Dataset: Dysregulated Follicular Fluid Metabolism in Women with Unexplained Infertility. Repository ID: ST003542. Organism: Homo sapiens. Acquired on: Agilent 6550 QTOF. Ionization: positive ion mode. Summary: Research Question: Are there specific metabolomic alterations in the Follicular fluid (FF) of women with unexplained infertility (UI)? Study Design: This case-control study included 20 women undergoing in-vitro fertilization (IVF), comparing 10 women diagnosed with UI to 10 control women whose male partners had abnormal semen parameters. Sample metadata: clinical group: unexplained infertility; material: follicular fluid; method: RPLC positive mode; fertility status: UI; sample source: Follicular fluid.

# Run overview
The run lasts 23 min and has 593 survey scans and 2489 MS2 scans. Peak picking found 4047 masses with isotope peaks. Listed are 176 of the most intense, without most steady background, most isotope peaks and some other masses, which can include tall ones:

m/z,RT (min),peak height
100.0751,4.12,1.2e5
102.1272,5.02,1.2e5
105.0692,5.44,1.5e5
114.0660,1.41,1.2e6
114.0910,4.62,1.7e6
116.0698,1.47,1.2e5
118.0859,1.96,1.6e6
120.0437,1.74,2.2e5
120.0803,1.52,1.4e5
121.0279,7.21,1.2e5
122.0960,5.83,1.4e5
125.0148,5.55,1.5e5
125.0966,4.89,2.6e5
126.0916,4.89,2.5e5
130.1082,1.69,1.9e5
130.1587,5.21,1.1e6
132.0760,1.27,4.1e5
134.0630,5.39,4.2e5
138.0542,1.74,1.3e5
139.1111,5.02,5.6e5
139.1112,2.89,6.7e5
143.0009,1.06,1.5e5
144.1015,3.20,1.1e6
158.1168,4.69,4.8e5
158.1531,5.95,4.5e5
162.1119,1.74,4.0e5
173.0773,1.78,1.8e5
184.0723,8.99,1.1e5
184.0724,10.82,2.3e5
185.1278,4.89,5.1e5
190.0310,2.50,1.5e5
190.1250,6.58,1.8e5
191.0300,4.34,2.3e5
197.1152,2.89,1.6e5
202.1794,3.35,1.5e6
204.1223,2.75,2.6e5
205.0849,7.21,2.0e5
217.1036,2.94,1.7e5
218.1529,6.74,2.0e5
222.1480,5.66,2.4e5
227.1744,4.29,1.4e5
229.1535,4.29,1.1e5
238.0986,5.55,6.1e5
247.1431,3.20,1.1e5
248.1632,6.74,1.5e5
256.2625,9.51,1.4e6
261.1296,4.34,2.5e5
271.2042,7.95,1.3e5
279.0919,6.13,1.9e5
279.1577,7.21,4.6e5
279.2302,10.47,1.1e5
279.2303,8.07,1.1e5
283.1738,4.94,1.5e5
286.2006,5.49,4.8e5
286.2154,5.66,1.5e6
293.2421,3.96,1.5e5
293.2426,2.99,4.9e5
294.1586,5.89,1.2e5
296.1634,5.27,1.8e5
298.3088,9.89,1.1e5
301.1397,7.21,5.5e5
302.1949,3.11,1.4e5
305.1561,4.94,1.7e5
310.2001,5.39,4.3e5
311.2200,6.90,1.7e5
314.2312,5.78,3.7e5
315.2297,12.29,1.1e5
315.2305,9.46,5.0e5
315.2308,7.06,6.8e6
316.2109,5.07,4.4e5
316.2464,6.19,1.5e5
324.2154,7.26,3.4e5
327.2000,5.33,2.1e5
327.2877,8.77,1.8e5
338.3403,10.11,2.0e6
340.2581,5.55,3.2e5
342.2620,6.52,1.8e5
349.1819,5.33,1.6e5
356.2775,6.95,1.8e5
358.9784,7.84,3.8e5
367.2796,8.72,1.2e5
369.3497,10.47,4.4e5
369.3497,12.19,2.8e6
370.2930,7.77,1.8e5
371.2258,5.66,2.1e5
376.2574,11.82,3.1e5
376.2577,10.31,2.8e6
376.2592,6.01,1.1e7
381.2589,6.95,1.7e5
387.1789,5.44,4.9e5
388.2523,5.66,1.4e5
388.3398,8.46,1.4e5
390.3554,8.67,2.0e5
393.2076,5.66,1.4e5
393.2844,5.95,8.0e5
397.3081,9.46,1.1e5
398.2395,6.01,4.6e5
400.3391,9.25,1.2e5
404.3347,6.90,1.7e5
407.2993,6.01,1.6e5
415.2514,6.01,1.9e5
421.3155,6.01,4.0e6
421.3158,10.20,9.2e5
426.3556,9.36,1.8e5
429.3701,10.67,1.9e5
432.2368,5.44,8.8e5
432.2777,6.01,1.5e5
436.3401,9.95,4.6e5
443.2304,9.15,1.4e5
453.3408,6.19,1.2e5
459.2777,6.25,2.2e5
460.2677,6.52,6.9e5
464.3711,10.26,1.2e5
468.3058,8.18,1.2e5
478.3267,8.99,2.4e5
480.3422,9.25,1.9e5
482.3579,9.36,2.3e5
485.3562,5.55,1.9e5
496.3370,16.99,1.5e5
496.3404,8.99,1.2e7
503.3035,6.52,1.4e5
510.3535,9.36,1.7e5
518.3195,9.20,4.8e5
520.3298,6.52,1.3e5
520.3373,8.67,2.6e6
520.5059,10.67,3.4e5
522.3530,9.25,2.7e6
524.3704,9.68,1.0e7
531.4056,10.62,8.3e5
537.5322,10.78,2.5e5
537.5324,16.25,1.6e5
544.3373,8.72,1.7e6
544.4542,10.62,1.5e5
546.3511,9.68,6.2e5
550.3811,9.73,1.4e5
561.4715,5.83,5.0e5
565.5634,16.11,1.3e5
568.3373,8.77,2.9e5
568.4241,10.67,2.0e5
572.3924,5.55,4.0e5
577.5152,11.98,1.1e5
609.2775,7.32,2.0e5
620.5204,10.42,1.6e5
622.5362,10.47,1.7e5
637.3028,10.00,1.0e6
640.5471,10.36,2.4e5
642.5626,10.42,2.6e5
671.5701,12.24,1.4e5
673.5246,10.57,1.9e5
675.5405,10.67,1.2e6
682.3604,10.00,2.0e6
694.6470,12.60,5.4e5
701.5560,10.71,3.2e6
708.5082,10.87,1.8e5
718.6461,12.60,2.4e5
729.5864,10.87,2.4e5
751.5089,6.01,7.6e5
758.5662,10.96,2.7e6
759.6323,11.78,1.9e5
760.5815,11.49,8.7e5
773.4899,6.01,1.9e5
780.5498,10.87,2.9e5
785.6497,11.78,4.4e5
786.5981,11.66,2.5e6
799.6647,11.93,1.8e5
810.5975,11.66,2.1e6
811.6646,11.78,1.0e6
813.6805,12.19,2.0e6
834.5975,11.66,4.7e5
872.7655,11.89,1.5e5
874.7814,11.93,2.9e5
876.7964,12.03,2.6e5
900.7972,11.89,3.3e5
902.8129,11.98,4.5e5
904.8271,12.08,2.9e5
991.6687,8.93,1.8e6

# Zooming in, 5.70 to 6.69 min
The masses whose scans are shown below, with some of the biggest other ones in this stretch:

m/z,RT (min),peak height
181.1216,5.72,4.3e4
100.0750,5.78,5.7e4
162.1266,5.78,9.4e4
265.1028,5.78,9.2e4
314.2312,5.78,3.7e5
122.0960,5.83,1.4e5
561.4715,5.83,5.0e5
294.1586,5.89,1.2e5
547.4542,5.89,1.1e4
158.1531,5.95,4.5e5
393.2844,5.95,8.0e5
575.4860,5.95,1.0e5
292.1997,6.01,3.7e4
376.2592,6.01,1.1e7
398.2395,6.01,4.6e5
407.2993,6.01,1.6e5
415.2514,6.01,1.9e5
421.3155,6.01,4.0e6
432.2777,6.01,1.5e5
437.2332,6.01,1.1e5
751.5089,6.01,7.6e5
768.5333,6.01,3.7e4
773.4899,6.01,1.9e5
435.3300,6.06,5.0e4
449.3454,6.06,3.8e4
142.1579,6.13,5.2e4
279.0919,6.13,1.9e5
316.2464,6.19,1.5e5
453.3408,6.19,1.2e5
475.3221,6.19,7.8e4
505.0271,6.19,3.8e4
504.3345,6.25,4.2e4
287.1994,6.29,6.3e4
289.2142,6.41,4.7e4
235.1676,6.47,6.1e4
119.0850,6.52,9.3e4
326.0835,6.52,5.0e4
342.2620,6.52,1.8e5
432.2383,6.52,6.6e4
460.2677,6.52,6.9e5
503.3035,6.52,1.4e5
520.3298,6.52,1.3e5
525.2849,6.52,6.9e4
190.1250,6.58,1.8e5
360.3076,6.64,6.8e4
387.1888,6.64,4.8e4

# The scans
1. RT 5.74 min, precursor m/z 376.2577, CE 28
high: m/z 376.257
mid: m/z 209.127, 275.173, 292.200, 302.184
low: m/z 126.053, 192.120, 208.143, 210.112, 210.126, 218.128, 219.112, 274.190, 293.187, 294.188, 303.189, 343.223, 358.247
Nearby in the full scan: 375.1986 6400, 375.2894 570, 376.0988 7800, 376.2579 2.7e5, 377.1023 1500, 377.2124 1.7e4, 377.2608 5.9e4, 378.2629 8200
Composition C21H34N3O3+; not identified further.
Fragment ions:
  208.143 C11H18N3O+
  209.127 C11H17N2O2+
  210.112 C11H16NO3+
  218.128 C12H16N3O+
  219.112 C12H15N2O2+
  274.190 C16H24N3O+
  275.173 C16H23N2O2+
  292.200 C16H26N3O2+ (loss of C5H8O)
  293.187 C19H23N3+•
  302.184 C17H24N3O2+ (loss of C4H10O)
  358.247 C21H32N3O2+ (loss of H2O)
  376.257 precursor

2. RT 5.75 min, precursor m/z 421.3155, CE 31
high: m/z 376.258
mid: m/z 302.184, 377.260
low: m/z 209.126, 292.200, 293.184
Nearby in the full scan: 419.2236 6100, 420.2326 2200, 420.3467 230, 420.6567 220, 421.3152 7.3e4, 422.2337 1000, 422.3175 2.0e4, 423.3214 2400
Precursor loses C2H7N to 376.258. Formula candidates: C23H41N4O3+, score 0.52. Top candidate: [M+H]+ of C23H40N4O3. Under C23H41N4O3+: fragments: 376.258 C21H34N3O3+, 293.184 C16H25N2O3+, 292.200 C16H26N3O2+.

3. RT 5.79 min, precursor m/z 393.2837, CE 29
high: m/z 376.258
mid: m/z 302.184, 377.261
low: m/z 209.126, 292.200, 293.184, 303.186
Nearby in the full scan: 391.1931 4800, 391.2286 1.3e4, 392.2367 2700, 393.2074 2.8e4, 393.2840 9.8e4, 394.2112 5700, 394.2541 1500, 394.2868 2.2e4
Comes out with scan 1, and the two masses fit one molecule, C21H33N3O3, as [M+H]+ there and [M+NH4]+ here. The ion is then C21H37N4O3+.
Fragment ions:
  292.200 C16H26N3O2+
  293.184 C16H25N2O3+
  376.258 C21H34N3O3+ (loss of NH3)
Candidates for C21H33N3O3 [M+NH4]+, with the chance of each:
  CC(C)(C)C(=O)Nc1cc(NC(=O)C(C)(C)C)cc(NC(=O)C(C)(C)C)c1 (0.55)
  N-[3,5-bis(2-methylbutanoylamino)phenyl]-2-methylbutanamide, CCC(C)C(=O)Nc1cc(NC(=O)C(C)CC)cc(NC(=O)C(C)CC)c1 (0.05)
  not listed (0.40)

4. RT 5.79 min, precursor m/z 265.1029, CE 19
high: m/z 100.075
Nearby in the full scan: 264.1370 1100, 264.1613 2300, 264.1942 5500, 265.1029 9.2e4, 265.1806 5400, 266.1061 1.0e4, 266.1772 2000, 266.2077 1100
Formula candidates: C10H21N2O2S2+, score 0.09.

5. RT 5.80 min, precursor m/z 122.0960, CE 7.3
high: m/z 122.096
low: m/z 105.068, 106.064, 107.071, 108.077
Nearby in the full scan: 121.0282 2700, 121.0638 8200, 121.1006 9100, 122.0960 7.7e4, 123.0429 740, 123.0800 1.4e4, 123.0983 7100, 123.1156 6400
C8H12N+; most likely C8H11N as [M+H]+. No structure assigned.
Fragment ions:
  106.064 C7H8N+ (loss of CH4)
  122.096 precursor
Candidates for C8H11N [M+H]+, with the chance of each:
  N,N-Dimethylaniline, CN(C)c1ccccc1 (0.34)
  2,4-Dimethylaniline, Cc1ccc(N)c(C)c1 (0.05)
  3,5-Xylidine, Cc1cc(C)cc(N)c1 (0.04)
  not listed (0.57)

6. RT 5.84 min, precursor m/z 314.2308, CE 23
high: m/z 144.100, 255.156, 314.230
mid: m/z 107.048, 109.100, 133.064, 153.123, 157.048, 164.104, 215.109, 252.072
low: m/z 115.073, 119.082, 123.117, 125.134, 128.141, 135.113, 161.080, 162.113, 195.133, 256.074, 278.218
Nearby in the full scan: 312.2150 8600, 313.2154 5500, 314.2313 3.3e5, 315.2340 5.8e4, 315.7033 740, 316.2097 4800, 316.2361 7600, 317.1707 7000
Composition C17H32NO4+; not identified further. A better scan would help confirm this. Much of the strong signal is not assigned to this ion.

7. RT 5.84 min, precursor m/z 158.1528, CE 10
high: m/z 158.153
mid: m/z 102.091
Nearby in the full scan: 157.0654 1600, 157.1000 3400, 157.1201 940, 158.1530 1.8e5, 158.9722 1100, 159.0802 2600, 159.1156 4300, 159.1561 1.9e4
C9H20NO+; most likely C9H19NO as [M+H]+. No structure assigned.
Fragment ions:
  102.091 C5H12NO+ (loss of C4H8)
  158.153 precursor

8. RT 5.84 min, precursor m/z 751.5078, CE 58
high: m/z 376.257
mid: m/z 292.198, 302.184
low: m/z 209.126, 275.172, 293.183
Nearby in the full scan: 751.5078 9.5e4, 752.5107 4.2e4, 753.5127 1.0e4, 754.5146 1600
Elutes with scan 3, and the two masses fit one molecule, C21H33N3O3, as [M+NH4]+ there and [2M+H]+ here. That would make the ion C42H67N6O6+.
Fragment ions:
  302.184 C17H24N3O2+
  376.257 C21H34N3O3+

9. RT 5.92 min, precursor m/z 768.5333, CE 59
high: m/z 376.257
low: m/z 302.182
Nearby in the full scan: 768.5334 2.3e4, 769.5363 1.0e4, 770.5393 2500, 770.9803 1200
Comes out with scan 3, and together they fit one molecule, C21H33N3O3, as [M+NH4]+ there and [2M+NH4]+ here. [2M+NH4]+ of C21H33N3O3; best candidate, uncertain: CC(C)(C)C(=O)Nc1cc(NC(=O)C(C)(C)C)cc(NC(=O)C(C)(C)C)c1. Likely class: Benzene and substituted derivatives. This ion alone may not settle the call.
Fragment ions:
  376.257 C21H34N3O3+

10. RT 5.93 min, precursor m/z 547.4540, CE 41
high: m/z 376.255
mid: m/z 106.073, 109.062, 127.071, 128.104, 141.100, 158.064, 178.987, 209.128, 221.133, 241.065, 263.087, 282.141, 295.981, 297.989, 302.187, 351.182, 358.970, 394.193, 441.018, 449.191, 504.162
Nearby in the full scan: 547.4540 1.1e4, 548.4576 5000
Not annotated.

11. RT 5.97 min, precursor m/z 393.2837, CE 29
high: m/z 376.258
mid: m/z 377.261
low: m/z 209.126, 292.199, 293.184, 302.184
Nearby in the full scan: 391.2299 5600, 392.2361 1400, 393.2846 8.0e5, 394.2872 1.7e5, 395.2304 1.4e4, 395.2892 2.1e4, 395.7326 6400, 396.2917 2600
Appears at about the same time as scan 9, and the two masses fit one molecule, C21H33N3O3, as [2M+NH4]+ there and [M+NH4]+ here. That would make the ion C21H37N4O3+.
Fragment ions:
  209.126 C11H17N2O2+
  292.199 C16H26N3O2+
  293.184 C16H25N2O3+
  376.258 C21H34N3O3+ (loss of NH3)
Candidates for C21H33N3O3 [M+NH4]+, with the chance of each:
  CC(C)(C)C(=O)Nc1cc(NC(=O)C(C)(C)C)cc(NC(=O)C(C)(C)C)c1 (0.55)
  N-[3,5-bis(2-methylbutanoylamino)phenyl]-2-methylbutanamide, CCC(C)C(=O)Nc1cc(NC(=O)C(C)CC)cc(NC(=O)C(C)CC)c1 (0.05)
  not listed (0.40)

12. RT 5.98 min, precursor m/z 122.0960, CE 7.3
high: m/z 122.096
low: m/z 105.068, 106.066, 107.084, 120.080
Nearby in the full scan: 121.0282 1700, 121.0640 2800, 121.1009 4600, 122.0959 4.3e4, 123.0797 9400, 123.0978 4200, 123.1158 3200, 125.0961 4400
Composition C8H12N+; not identified further. A better scan would help confirm this.

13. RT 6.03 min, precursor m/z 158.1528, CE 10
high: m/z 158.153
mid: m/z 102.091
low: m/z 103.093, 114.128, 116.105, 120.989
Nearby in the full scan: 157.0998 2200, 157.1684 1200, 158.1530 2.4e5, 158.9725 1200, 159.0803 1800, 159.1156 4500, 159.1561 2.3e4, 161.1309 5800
Ion formula probably C9H20NO+.
Fragment ions:
  102.091 C5H12NO+ (loss of C4H8)
  114.128 C7H16N+ (loss of C2H4O)
  158.153 precursor

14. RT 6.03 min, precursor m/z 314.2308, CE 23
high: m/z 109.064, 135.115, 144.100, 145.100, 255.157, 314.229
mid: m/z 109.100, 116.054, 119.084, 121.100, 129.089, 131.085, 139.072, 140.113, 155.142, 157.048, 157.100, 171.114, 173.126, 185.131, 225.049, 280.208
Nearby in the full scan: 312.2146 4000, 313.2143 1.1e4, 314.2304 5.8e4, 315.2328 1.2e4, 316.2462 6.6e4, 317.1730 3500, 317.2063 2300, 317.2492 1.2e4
Composition C17H32NO4+; not identified further. Likely class: Fatty Acyls. A better scan would help confirm this.
Fragment ions:
  109.064 C7H9O+
  109.100 C8H13+
  119.084 C9H11+
  121.100 C9H13+
  131.085 C10H11+
  135.115 C10H15+
  145.100 C11H13+
  155.142 C10H19O+
  157.048 C7H9O4+
  157.100 C12H13+
  185.131 C14H17+
  255.157 C14H23O4+ (loss of C3H9N)
  314.229 precursor

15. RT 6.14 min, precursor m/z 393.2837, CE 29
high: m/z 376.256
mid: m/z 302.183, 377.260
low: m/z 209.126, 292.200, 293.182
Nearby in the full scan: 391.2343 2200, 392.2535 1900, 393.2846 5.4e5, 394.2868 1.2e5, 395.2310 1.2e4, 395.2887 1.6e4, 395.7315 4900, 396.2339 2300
This mass peaks at the same time as that of scan 9, and together they fit one molecule, C21H33N3O3, as [2M+NH4]+ there and [M+NH4]+ here. So this ion is probably C21H37N4O3+.
Fragment ions:
  209.126 C11H17N2O2+
  292.200 C16H26N3O2+
  376.256 C21H34N3O3+ (loss of NH3)
Candidates for C21H33N3O3 [M+NH4]+, with the chance of each:
  CC(C)(C)C(=O)Nc1cc(NC(=O)C(C)(C)C)cc(NC(=O)C(C)(C)C)c1 (0.55)
  N-[3,5-bis(2-methylbutanoylamino)phenyl]-2-methylbutanamide, CCC(C)C(=O)Nc1cc(NC(=O)C(C)CC)cc(NC(=O)C(C)CC)c1 (0.05)
  not listed (0.40)

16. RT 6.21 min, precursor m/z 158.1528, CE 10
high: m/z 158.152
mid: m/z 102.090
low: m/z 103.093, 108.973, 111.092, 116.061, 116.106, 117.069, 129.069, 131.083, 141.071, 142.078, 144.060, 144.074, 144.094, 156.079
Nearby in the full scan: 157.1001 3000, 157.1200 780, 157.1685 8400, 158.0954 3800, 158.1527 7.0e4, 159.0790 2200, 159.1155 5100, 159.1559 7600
C9H20NO+; most likely C9H19NO as [M+H]+. No structure assigned. A better scan would help confirm this.
Fragment ions:
  102.090 C5H12NO+ (loss of C4H8)
  116.106 C6H14NO+ (loss of C3H6)
  158.152 precursor

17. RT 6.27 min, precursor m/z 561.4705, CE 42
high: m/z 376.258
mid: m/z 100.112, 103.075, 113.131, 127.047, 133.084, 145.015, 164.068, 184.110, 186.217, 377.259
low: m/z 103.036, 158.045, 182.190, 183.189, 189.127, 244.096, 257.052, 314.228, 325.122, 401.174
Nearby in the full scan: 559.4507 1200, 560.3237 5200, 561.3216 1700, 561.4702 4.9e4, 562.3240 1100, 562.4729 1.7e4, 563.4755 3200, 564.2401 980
Low-mass fragments fit 113.131 C8H17+, 100.112 C6H14N+. Formula candidates: C33H61N4O3+, score 0.10.

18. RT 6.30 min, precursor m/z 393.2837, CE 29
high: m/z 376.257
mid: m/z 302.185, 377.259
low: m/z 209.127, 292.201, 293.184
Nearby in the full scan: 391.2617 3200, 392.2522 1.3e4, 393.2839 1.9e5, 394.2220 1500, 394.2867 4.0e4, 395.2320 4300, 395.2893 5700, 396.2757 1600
This mass peaks at the same time as that of scan 9, and together they fit one molecule, C21H33N3O3, as [2M+NH4]+ there and [M+NH4]+ here. So this ion is probably C21H37N4O3+.
Fragment ions:
  209.127 C11H17N2O2+
  293.184 C16H25N2O3+
  302.185 C19H26O3+•
  376.257 C21H34N3O3+ (loss of NH3)
Candidates for C21H33N3O3 [M+NH4]+, with the chance of each:
  CC(C)(C)C(=O)Nc1cc(NC(=O)C(C)(C)C)cc(NC(=O)C(C)(C)C)c1 (0.55)
  N-[3,5-bis(2-methylbutanoylamino)phenyl]-2-methylbutanamide, CCC(C)C(=O)Nc1cc(NC(=O)C(C)CC)cc(NC(=O)C(C)CC)c1 (0.05)
  not listed (0.40)

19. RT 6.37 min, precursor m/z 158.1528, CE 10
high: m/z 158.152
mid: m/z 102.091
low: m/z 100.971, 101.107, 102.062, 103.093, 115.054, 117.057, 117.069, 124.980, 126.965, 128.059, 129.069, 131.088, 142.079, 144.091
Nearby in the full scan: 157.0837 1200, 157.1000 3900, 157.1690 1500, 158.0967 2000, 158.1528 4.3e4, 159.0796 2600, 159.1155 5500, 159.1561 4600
C9H20NO+; most likely C9H19NO as [M+H]+. No structure assigned. A better scan would help confirm this.
Fragment ions:
  102.091 C5H12NO+ (loss of C4H8)
  158.152 precursor

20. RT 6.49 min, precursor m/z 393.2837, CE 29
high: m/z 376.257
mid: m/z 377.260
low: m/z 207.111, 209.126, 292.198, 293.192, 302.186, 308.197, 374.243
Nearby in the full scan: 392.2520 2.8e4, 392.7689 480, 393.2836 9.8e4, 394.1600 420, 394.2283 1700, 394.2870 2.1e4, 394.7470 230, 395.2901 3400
This mass peaks at the same time as that of scan 9, and the two masses fit one molecule, C21H33N3O3, as [2M+NH4]+ there and [M+NH4]+ here. That would make the ion C21H37N4O3+.
Fragment ions:
  207.111 C11H15N2O2+
  209.126 C11H17N2O2+
  302.186 C19H26O3+•
  376.257 C21H34N3O3+ (loss of NH3)
Candidates for C21H33N3O3 [M+NH4]+, with the chance of each:
  CC(C)(C)C(=O)Nc1cc(NC(=O)C(C)(C)C)cc(NC(=O)C(C)(C)C)c1 (0.52)
  N-[3,5-bis(2-methylbutanoylamino)phenyl]-2-methylbutanamide, CCC(C)C(=O)Nc1cc(NC(=O)C(C)CC)cc(NC(=O)C(C)CC)c1 (0.05)
  not listed (0.43)

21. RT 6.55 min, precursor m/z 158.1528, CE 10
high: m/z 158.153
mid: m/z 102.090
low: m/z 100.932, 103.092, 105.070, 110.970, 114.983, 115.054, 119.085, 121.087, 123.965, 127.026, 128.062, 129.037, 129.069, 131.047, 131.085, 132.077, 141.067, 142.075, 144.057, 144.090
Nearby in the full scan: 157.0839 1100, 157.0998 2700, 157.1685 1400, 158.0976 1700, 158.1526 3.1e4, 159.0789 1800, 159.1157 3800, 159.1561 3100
Composition C9H20NO+; not identified further. A better scan would help confirm this.

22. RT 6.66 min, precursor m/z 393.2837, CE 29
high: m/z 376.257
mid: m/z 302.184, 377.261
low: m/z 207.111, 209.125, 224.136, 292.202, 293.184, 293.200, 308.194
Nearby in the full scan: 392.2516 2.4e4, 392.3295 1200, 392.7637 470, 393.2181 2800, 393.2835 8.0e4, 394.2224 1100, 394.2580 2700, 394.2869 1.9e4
This mass peaks at the same time as that of scan 9, and the two masses fit one molecule, C21H33N3O3, as [2M+NH4]+ there and [M+NH4]+ here. So this ion is probably C21H37N4O3+.
Fragment ions:
  207.111 C11H15N2O2+
  293.184 C16H25N2O3+
  293.200 C20H25N2+
  308.194 C16H26N3O3+ (loss of C5H11N)
  376.257 C21H34N3O3+ (loss of NH3)
Candidates for C21H33N3O3 [M+NH4]+, with the chance of each:
  CC(C)(C)C(=O)Nc1cc(NC(=O)C(C)(C)C)cc(NC(=O)C(C)(C)C)c1 (0.53)
  N-[3,5-bis(2-methylbutanoylamino)phenyl]-2-methylbutanamide, CCC(C)C(=O)Nc1cc(NC(=O)C(C)CC)cc(NC(=O)C(C)CC)c1 (0.05)
  not listed (0.42)

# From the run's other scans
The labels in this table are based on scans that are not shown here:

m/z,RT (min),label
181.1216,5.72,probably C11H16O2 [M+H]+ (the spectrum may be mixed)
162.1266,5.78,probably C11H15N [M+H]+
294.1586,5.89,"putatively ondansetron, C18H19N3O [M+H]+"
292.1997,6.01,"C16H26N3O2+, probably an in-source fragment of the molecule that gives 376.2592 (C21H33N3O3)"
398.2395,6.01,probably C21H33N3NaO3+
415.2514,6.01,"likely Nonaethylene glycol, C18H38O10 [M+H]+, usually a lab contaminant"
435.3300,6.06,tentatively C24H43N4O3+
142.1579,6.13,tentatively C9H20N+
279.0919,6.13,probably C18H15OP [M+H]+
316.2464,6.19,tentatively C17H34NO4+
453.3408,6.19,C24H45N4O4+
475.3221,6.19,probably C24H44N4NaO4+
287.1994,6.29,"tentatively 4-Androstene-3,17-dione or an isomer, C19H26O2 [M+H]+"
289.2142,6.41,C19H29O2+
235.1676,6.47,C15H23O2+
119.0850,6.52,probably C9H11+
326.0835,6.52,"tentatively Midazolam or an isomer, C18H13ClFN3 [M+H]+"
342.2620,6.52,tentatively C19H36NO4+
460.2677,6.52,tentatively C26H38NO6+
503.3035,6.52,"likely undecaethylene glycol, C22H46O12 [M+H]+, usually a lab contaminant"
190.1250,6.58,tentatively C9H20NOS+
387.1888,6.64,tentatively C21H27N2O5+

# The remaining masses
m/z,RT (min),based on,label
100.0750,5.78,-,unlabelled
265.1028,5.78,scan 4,unlabelled
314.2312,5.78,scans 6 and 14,probably C17H32NO4+ (the spectrum may be mixed)
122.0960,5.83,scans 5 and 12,probably C8H11N [M+H]+
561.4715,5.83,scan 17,unlabelled
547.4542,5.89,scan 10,unlabelled
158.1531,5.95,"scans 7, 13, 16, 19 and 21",probably C9H19NO [M+H]+
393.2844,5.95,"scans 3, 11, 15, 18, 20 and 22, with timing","probably [M+NH4]+ of the molecule that gives 768.5333 (C21H33N3O3), usually a lab contaminant"
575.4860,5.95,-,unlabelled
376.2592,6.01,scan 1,"C21H34N3O3+, which with 292.1997 fits [M+H]+ of C21H33N3O3"
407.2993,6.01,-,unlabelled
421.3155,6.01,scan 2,unlabelled
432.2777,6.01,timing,"probably [M+NH4]+ of the molecule that gives 415.2514 (likely Nonaethylene glycol), usually a lab contaminant"
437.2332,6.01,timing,"probably [M+Na]+ of the molecule that gives 415.2514 (likely Nonaethylene glycol), usually a lab contaminant"
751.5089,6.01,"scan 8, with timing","probably [2M+H]+ of the molecule that gives 768.5333 (C21H33N3O3), usually a lab contaminant"
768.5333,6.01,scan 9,"tentatively CC(C)(C)C(=O)Nc1cc(NC(=O)C(C)(C)C)cc(NC(=O)C(C)(C)C)c1, C21H33N3O3 [2M+NH4]+, usually a lab contaminant"
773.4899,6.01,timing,"probably [2M+Na]+ of the molecule that gives 768.5333 (C21H33N3O3), usually a lab contaminant"
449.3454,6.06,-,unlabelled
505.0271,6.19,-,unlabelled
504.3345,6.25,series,"likely a PEG-type polymer or detergent, one of a series 44.026 Da apart in neutral mass"
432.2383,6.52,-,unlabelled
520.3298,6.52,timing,"probably [M+NH4]+ of the molecule that gives 503.3035 (likely undecaethylene glycol), usually a lab contaminant"
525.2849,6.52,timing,"probably [M+Na]+ of the molecule that gives 503.3035 (likely undecaethylene glycol), usually a lab contaminant"
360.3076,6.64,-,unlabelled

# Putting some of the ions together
- At 6.01 min, 3 masses probably come from one molecule, likely Nonaethylene glycol (C18H38O10), usually a lab contaminant: 415.2514 [M+H]+, 437.2332 [M+Na]+ and 432.2777 [M+NH4]+.
- At 6.01 min, 4 masses probably come from one molecule, tentatively CC(C)(C)C(=O)Nc1cc(NC(=O)C(C)(C)C)cc(NC(=O)C(C)(C)C)c1 (C21H33N3O3), usually a lab contaminant: 768.5333 [2M+NH4]+, 393.2844 [M+NH4]+, 751.5089 [2M+H]+ and 773.4899 [2M+Na]+.
- At 6.01 min, 2 masses probably come from one molecule, C21H33N3O3: 376.2592 [M+H]+ and 292.1997 fragment.
- At 6.52 min, 3 masses probably come from one molecule, likely undecaethylene glycol (C22H46O12), usually a lab contaminant: 503.3035 [M+H]+, 525.2849 [M+Na]+ and 520.3298 [M+NH4]+.